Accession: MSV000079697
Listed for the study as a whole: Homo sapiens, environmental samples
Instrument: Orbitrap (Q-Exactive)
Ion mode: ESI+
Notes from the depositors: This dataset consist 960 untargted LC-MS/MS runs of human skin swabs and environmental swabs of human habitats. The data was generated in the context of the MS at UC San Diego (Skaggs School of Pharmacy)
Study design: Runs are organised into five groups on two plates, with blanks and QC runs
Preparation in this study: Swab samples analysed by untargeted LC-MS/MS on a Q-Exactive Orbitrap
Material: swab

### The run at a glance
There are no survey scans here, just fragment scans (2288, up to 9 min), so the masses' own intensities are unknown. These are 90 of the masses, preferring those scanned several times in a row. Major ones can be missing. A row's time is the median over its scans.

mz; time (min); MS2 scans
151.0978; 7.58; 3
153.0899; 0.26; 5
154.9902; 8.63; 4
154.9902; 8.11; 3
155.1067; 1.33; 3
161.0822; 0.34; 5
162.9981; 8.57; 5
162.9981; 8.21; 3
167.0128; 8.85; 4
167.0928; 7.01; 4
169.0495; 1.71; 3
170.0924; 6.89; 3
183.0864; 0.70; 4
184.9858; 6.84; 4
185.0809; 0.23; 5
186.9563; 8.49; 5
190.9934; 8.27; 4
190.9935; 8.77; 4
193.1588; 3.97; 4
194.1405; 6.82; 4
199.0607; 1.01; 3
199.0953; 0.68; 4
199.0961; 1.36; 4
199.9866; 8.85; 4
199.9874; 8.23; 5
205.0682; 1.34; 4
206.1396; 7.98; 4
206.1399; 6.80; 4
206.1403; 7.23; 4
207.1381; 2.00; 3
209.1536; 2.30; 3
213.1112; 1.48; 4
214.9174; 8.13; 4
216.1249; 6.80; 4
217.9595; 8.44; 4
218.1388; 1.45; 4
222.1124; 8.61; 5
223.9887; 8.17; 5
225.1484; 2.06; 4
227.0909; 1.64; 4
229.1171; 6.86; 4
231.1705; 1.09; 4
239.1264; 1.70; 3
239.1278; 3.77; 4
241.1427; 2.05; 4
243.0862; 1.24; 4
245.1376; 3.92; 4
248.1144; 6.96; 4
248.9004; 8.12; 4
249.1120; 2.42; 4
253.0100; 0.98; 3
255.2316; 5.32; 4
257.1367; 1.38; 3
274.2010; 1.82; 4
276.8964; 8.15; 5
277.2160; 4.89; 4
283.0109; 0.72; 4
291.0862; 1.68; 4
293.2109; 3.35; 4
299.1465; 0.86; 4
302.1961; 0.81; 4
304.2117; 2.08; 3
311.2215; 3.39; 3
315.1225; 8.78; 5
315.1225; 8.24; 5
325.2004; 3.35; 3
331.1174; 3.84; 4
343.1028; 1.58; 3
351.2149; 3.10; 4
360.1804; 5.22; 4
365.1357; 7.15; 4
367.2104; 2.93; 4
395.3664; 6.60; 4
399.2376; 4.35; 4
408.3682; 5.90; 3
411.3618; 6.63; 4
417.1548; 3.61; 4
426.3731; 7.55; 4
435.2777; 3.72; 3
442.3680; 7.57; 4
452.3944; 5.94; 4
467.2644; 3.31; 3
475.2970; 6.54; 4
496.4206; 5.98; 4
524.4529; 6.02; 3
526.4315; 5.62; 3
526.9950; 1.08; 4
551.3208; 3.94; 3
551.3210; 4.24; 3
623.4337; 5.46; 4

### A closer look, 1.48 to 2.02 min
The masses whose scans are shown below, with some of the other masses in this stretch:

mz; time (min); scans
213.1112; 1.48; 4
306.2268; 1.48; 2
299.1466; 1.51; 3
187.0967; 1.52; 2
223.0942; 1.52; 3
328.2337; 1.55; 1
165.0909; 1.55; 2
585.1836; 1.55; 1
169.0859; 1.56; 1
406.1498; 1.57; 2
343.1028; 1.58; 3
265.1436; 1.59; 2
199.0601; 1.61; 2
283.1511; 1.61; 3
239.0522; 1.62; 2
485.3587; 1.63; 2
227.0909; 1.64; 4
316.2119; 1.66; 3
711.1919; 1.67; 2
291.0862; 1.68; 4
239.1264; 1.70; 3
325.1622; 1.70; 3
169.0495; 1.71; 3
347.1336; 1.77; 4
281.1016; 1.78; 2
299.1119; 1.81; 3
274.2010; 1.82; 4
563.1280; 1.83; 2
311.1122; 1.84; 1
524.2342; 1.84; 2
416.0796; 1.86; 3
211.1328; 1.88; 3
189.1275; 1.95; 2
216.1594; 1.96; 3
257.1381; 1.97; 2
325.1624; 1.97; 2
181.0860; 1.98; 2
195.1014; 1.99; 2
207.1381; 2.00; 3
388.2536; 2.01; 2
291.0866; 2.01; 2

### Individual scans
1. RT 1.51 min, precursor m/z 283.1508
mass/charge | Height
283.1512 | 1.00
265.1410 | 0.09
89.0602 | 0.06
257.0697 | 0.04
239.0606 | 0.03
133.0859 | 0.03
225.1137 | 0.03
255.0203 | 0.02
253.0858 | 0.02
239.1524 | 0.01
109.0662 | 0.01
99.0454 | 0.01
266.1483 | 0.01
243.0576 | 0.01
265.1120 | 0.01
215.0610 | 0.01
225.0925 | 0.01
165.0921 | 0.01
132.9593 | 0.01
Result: Tentative composition C13H24NaO5+. A better scan would help confirm this.

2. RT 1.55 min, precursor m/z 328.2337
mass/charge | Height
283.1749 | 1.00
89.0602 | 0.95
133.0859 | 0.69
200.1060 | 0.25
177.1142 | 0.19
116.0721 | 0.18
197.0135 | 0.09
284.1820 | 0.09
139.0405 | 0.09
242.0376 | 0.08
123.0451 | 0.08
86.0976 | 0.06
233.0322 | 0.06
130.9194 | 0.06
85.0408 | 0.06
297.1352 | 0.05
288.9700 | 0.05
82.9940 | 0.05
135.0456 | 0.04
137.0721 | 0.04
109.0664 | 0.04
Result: Likely formula C14H30O7 ([M+NH4]+, ion C14H34NO7+). Likely class: Organooxygen compounds. A better scan would help confirm this.
Fragment ions:
m/z 283.1749 C12H27O7+ (loss of C2H7N)
m/z 177.1142 C11H15NO+•
m/z 133.0859 C6H13O3+
m/z 123.0451 C7H7O2+
m/z 89.0602 C4H9O2+
Candidates for C14H30O7 [M+NH4]+, with the chance of each:
CCOCCOCCOCCOCCOCCOCCO 31%
CCC(O)COCCOCCOCCOCCOCCO 3%
other 66%

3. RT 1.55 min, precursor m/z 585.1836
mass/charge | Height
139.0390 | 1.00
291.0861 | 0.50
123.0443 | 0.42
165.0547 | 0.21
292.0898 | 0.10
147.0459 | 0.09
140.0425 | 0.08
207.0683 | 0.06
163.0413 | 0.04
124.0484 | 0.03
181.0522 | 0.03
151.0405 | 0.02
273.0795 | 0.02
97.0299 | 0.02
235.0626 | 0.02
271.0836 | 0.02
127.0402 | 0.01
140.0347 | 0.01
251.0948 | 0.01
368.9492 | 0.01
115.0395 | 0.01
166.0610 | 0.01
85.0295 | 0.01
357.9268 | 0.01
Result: The ion is C26H33O15+. Likely class: Flavonoids.
Fragment ions:
m/z 291.0861 C15H15O6+
m/z 165.0547 C9H9O3+
m/z 139.0390 C7H7O3+
m/z 123.0443 C7H7O2+

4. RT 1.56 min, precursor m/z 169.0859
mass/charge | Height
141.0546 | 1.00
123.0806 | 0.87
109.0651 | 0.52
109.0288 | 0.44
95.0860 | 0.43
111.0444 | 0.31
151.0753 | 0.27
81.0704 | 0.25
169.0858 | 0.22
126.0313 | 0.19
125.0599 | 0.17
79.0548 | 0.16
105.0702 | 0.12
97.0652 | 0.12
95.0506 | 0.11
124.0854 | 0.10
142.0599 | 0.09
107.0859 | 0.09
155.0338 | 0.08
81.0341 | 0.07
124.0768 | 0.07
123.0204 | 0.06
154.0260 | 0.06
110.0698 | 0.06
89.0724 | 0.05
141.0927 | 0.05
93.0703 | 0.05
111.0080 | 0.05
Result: The ion is C9H13O3+.
Fragment ions:
m/z 169.0858 precursor
m/z 151.0753 C9H11O2+ (loss of H2O)
m/z 141.0546 C7H9O3+ (loss of C2H4)
m/z 126.0313 C6H6O3+•
m/z 125.0599 C7H9O2+ (loss of C2H4O)
m/z 111.0444 C6H7O2+ (loss of C3H6O)
m/z 111.0080 C5H3O3+ (loss of C4H10)
m/z 109.0651 C7H9O+ (loss of C2H4O2)
m/z 109.0288 C6H5O2+ (loss of C3H8O)
m/z 107.0859 C8H11+ (loss of CH2O3)
m/z 105.0702 C8H9+ (loss of CH2O2 + H2O)
m/z 97.0652 C6H9O+ (loss of C3H4O2)
m/z 95.0860 C7H11+ (loss of C2H2O3)
m/z 93.0703 C7H9+ (loss of C2H4O3)
m/z 81.0704 C6H9+ (loss of C3H4O3)
m/z 81.0341 C5H5O+ (loss of C4H8O2)
m/z 79.0548 C6H7+ (loss of C3H6O3)

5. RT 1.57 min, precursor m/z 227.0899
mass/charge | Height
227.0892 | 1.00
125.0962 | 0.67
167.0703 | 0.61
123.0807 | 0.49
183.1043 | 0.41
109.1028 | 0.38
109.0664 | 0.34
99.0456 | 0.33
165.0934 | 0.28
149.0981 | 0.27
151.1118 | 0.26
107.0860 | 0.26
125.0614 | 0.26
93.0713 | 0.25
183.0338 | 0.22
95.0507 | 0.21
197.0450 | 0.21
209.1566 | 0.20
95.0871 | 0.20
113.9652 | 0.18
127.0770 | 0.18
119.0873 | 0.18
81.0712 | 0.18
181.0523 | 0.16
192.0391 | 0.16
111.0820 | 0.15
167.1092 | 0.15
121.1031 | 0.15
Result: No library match. Formula: undetermined. By mass alone: 151.1118 C10H15O+, 107.0860 C8H11+.

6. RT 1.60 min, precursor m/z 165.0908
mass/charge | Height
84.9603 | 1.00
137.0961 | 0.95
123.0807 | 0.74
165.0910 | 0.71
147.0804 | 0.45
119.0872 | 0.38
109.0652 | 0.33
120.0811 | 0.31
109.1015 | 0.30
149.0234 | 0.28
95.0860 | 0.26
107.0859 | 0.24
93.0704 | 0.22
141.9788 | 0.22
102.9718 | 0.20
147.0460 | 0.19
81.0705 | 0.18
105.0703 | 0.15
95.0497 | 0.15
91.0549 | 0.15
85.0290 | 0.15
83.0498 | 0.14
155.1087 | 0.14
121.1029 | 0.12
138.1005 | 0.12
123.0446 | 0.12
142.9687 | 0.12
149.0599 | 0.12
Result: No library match. Formula: undetermined. Losses from the precursor: H2O to 147.0804, CO to 137.0961, C3H6 to 123.0446, C2H4O2 to 105.0703. By mass alone: 137.0961 C9H13O+, 123.0446 C7H7O2+, 120.0811 C8H10N+, 109.1015 C8H13+, 109.0652 C7H9O+, 107.0859 C8H11+, 105.0703 C8H9+, 95.0860 C7H11+, 95.0497 C6H7O+, 93.0704 C7H9+, 91.0549 C7H7+, 85.0290 C4H5O2+, 83.0498 C5H7O+, 81.0705 C6H9+. Possible markers: 120.0811 (phenylalanine immonium).

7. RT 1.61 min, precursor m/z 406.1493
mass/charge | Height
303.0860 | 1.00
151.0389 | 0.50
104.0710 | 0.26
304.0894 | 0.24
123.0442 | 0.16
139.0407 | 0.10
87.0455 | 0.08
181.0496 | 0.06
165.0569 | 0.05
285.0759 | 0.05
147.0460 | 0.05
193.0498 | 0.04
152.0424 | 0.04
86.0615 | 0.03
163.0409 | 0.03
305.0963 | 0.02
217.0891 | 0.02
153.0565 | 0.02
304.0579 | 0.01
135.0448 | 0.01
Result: Likely formula C20H23NO8 ([M+H]+, ion C20H24NO8+). Likely class: Flavonoids.
Fragment ions:
m/z 303.0860 C16H15O6+
m/z 285.0759 C16H13O5+
m/z 193.0498 C10H9O4+
m/z 181.0496 C9H9O4+
m/z 151.0389 C8H7O3+
m/z 123.0442 C7H7O2+
m/z 104.0710 C4H10NO2+
Candidates for C20H23NO8 [M+H]+, with the chance of each:
O=C(O)CCCNCc1c(O)cc(O)c2c1OC(c1ccc(O)c(O)c1)C(O)C2 (in silico) 20%
other 80%

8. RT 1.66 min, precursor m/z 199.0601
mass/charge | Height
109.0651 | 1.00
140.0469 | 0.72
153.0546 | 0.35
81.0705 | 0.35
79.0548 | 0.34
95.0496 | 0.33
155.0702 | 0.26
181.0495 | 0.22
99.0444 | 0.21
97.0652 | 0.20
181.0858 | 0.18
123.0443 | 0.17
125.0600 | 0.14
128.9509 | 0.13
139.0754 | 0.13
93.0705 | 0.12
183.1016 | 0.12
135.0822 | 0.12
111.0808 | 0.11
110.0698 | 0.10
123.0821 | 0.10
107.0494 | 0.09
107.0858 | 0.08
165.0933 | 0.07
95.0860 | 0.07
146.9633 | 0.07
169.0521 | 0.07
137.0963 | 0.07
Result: Likely formula C9H10O5 ([M+H]+, ion C9H11O5+).
Fragment ions:
m/z 181.0495 C9H9O4+ (loss of H2O)
m/z 155.0702 C8H11O3+ (loss of CO2)
m/z 153.0546 C8H9O3+ (loss of CH2O2)
m/z 140.0469 C7H8O3+•
m/z 125.0600 C7H9O2+ (loss of C2H2O3)
m/z 123.0443 C7H7O2+ (loss of C2H4O3)
m/z 111.0808 C7H11O+ (loss of C2O4)
m/z 109.0651 C7H9O+ (loss of C2H2O4)
m/z 107.0494 C7H7O+ (loss of C2H4O4)
m/z 99.0444 C5H7O2+
m/z 97.0652 C6H9O+
m/z 95.0496 C6H7O+
m/z 93.0705 C7H9+
m/z 81.0705 C6H9+
m/z 79.0548 C6H7+
Candidates for C9H10O5 [M+H]+, with the chance of each:
Syringic acid, COc1cc(C(=O)O)cc(OC)c1O 27%
3,4,5-trihydroxy-2,6-dimethylbenzoic acid, Cc1c(O)c(O)c(O)c(C)c1C(=O)O 6%
3-Hydroxy-4,5-dimethoxybenzoic acid, COc1cc(C(=O)O)cc(O)c1OC 5%
O=C(O)C1C2CCC3(COC(=O)C13)O2 4%
other 58%

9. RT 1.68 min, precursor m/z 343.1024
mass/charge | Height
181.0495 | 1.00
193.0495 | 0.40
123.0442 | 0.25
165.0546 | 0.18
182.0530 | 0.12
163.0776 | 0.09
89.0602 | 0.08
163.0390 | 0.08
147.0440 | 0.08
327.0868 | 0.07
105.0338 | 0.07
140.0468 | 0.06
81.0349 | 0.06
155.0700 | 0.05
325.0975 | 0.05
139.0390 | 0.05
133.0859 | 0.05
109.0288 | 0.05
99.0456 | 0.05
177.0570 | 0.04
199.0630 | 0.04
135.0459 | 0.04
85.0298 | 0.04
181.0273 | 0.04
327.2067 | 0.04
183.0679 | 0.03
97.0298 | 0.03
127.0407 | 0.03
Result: The ion is C15H19O9+.
Fragment ions:
m/z 193.0495 C10H9O4+
m/z 181.0495 C9H9O4+
m/z 165.0546 C9H9O3+
m/z 163.0390 C9H7O3+
m/z 155.0700 C8H11O3+
m/z 147.0440 C9H7O2+
m/z 139.0390 C7H7O3+
m/z 133.0859 C6H13O3+
m/z 123.0442 C7H7O2+
m/z 109.0288 C6H5O2+
m/z 105.0338 C7H5O+
m/z 89.0602 C4H9O2+

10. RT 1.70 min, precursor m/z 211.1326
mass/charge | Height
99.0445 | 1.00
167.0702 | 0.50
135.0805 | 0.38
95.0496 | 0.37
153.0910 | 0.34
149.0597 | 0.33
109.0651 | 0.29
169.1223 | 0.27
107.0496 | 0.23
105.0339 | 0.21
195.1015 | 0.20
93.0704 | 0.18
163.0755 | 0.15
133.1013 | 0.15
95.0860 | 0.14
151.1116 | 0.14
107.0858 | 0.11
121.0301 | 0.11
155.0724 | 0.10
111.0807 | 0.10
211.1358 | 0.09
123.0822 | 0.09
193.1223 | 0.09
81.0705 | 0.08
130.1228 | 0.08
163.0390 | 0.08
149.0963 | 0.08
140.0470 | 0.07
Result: The ion is C12H19O3+.
Fragment ions:
m/z 195.1015 C11H15O3+ (loss of CH4)
m/z 193.1223 C12H17O2+ (loss of H2O)
m/z 169.1223 C10H17O2+ (loss of C2H2O)
m/z 167.0702 C9H11O3+ (loss of C3H8)
m/z 163.0755 C10H11O2+
m/z 153.0910 C9H13O2+ (loss of C3H6O)
m/z 151.1116 C10H15O+ (loss of C2H4O2)
m/z 149.0963 C10H13O+ (loss of C2H6O2)
m/z 149.0597 C9H9O2+
m/z 135.0805 C9H11O+ (loss of C3H8O2)
m/z 133.1013 C10H13+ (loss of C2H6O3)
m/z 111.0807 C7H11O+
m/z 109.0651 C7H9O+
m/z 107.0858 C8H11+
m/z 107.0496 C7H7O+
m/z 105.0339 C7H5O+
m/z 99.0445 C5H7O2+
m/z 95.0860 C7H11+
m/z 95.0496 C6H7O+
m/z 93.0704 C7H9+
m/z 81.0705 C6H9+

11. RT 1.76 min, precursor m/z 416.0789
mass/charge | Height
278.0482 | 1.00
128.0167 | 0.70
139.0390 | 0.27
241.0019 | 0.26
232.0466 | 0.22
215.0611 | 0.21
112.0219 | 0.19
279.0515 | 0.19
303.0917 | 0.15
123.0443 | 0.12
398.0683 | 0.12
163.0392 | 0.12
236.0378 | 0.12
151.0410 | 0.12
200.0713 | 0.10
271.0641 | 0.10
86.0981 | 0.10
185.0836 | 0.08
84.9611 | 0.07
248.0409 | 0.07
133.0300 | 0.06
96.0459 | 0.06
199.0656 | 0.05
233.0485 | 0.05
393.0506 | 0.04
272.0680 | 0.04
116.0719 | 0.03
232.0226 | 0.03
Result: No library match. Candidate ion formulas, none certain: C12H22N3O9S2+, score 0.45; C20H18NO7S+, score 0.26. Losses from the precursor: H2O to 398.0683. By mass alone: 123.0443 C7H7O2+.

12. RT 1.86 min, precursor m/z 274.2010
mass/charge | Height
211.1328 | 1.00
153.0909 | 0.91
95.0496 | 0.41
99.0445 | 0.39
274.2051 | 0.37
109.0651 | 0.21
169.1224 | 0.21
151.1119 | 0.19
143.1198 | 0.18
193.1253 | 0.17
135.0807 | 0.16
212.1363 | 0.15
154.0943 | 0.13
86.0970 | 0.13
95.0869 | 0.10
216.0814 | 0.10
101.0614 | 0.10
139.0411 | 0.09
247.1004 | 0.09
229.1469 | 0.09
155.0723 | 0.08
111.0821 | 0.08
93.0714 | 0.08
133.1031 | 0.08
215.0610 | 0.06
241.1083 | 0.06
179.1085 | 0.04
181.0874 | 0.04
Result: Tentative composition C14H28NO4+.
Fragment ions:
m/z 211.1328 C12H19O3+
m/z 169.1224 C10H17O2+
m/z 135.0807 C9H11O+
m/z 109.0651 C7H9O+
m/z 99.0445 C5H7O2+
m/z 95.0496 C6H7O+

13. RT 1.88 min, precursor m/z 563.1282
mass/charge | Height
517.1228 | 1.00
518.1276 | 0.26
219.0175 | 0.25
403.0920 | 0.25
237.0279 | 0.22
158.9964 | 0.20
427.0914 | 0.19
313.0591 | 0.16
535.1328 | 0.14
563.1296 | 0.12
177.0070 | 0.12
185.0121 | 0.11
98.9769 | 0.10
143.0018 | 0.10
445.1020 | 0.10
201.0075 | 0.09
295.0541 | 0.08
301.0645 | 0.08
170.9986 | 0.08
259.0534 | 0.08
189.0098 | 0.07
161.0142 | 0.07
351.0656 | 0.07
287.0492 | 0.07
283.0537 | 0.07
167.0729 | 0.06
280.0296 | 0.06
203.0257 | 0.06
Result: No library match. Formula: undetermined. Losses from the precursor: CO to 535.1328, CH2O2 to 517.1228.

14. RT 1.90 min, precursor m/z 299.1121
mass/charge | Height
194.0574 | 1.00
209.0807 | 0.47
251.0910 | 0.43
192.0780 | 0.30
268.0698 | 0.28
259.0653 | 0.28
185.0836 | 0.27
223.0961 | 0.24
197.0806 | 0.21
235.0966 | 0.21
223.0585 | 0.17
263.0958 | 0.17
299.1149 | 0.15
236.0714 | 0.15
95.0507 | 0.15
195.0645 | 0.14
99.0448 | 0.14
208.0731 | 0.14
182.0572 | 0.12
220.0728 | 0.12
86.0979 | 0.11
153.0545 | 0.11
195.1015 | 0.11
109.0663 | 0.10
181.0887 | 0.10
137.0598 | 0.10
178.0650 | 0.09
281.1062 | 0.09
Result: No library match. Formula: undetermined. Losses from the precursor: CH5N to 268.0698, CH2O2 + H2O to 235.0966, C6H10O4 to 153.0545, C6H10O5 to 137.0598. By mass alone: 99.0448 C5H7O2+.

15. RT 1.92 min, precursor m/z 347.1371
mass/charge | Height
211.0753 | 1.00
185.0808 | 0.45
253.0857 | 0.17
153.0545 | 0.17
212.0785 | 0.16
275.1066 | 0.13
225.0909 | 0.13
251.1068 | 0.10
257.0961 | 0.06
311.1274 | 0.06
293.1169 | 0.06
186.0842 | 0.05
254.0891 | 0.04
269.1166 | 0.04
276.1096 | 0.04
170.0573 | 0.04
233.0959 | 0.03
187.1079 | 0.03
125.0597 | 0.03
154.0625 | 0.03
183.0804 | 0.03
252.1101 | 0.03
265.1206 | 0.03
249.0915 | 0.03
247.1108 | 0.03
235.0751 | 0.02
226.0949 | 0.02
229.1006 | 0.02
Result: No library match. Candidate ion formulas, none certain: C14H24N2O6P+, score 0.10.

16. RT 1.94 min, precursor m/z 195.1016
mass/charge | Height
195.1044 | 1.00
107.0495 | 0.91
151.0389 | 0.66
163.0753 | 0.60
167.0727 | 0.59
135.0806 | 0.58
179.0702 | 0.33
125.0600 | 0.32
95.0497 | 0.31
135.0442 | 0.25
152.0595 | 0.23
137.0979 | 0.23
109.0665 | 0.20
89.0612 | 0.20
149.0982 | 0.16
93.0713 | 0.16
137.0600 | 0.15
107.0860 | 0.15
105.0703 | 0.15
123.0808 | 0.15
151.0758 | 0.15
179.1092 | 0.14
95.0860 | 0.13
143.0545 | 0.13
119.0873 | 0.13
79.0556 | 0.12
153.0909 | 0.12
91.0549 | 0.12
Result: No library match. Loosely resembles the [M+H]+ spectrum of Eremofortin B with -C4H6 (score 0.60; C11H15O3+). Candidate ion formulas, none certain: C11H15O3+, score 0.89. Assuming C11H15O3+: fragment formulas: 179.0702 C10H11O3+, 163.0753 C10H11O2+, 153.0909 C9H13O2+, 151.0758 C9H11O2+, 151.0389 C8H7O3+, 137.0600 C8H9O2+, 135.0806 C9H11O+, 135.0442 C8H7O2+, 125.0600 C7H9O2+, 107.0860 C8H11+, 107.0495 C7H7O+, 105.0703 C8H9+, 95.0860 C7H11+, 95.0497 C6H7O+, 91.0549 C7H7+. Losses from the precursor: CH4O to 163.0753, C2H2O to 153.0909, C2H4O2 to 135.0806.

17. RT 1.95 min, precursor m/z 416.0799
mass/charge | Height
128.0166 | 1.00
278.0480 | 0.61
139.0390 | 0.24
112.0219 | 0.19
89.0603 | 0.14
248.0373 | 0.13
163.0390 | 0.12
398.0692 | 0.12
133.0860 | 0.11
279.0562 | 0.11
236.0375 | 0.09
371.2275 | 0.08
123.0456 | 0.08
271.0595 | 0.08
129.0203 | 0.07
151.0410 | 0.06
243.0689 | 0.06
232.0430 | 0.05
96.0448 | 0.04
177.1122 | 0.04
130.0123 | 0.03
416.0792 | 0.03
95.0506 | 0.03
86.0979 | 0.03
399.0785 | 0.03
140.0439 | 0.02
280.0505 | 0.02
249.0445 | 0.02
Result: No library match. Formula: undetermined. Losses from the precursor: H2O to 398.0692. By mass alone: 133.0860 C6H13O3+, 89.0603 C4H9O2+.

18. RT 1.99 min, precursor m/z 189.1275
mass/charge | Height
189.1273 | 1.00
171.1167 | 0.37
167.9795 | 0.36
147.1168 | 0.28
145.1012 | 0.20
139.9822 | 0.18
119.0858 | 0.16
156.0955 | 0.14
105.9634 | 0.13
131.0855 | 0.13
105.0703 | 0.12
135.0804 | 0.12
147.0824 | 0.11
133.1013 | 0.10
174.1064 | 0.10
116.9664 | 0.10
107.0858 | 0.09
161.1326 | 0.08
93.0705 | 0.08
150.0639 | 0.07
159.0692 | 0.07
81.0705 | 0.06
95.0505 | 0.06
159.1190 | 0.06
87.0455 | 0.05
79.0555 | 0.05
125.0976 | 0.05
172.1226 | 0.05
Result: The ion is C13H17O+.

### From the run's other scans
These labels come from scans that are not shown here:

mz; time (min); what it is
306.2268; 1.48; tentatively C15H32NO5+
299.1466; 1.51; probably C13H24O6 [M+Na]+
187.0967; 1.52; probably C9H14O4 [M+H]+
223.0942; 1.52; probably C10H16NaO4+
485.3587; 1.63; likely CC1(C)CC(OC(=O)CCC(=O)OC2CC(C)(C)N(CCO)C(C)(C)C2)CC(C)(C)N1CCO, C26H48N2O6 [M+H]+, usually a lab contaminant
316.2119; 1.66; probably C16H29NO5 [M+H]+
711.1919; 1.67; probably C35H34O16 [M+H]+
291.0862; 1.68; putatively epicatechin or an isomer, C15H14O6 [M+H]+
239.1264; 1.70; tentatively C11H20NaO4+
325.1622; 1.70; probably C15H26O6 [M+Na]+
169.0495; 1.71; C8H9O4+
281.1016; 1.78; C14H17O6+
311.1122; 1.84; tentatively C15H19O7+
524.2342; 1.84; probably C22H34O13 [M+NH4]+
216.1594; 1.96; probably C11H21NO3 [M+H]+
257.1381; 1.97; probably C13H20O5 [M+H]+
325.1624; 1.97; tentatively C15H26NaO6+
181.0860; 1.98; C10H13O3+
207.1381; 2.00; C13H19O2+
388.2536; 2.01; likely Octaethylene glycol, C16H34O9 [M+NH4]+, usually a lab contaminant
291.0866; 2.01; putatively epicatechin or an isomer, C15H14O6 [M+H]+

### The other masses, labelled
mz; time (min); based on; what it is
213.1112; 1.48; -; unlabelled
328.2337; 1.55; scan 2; probably C14H30O7 [M+NH4]+
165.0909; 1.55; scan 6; unlabelled
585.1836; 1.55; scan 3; C26H33O15+
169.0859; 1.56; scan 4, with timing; probably [M+H-H2O]+ of the molecule that gives 187.0967 (C9H14O4)
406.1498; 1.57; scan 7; probably C20H23NO8 [M+H]+
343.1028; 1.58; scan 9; C15H19O9+
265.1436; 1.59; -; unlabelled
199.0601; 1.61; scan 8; probably C9H10O5 [M+H]+
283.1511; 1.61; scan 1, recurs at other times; tentatively C13H24NaO5+ (perhaps background, or a peak's tail)
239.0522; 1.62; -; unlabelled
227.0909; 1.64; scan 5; unlabelled
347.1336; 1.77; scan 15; unlabelled
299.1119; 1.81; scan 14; unlabelled
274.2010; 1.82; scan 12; tentatively C14H28NO4+
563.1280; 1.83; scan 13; unlabelled
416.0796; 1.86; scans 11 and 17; unlabelled
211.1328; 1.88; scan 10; C12H19O3+
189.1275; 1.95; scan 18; probably C13H17O+
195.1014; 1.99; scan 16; unlabelled

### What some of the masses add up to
- At 1.52 min, 2 masses probably come from one molecule, C9H14O4: 187.0967 [M+H]+ and 169.0859 [M+H-H2O]+.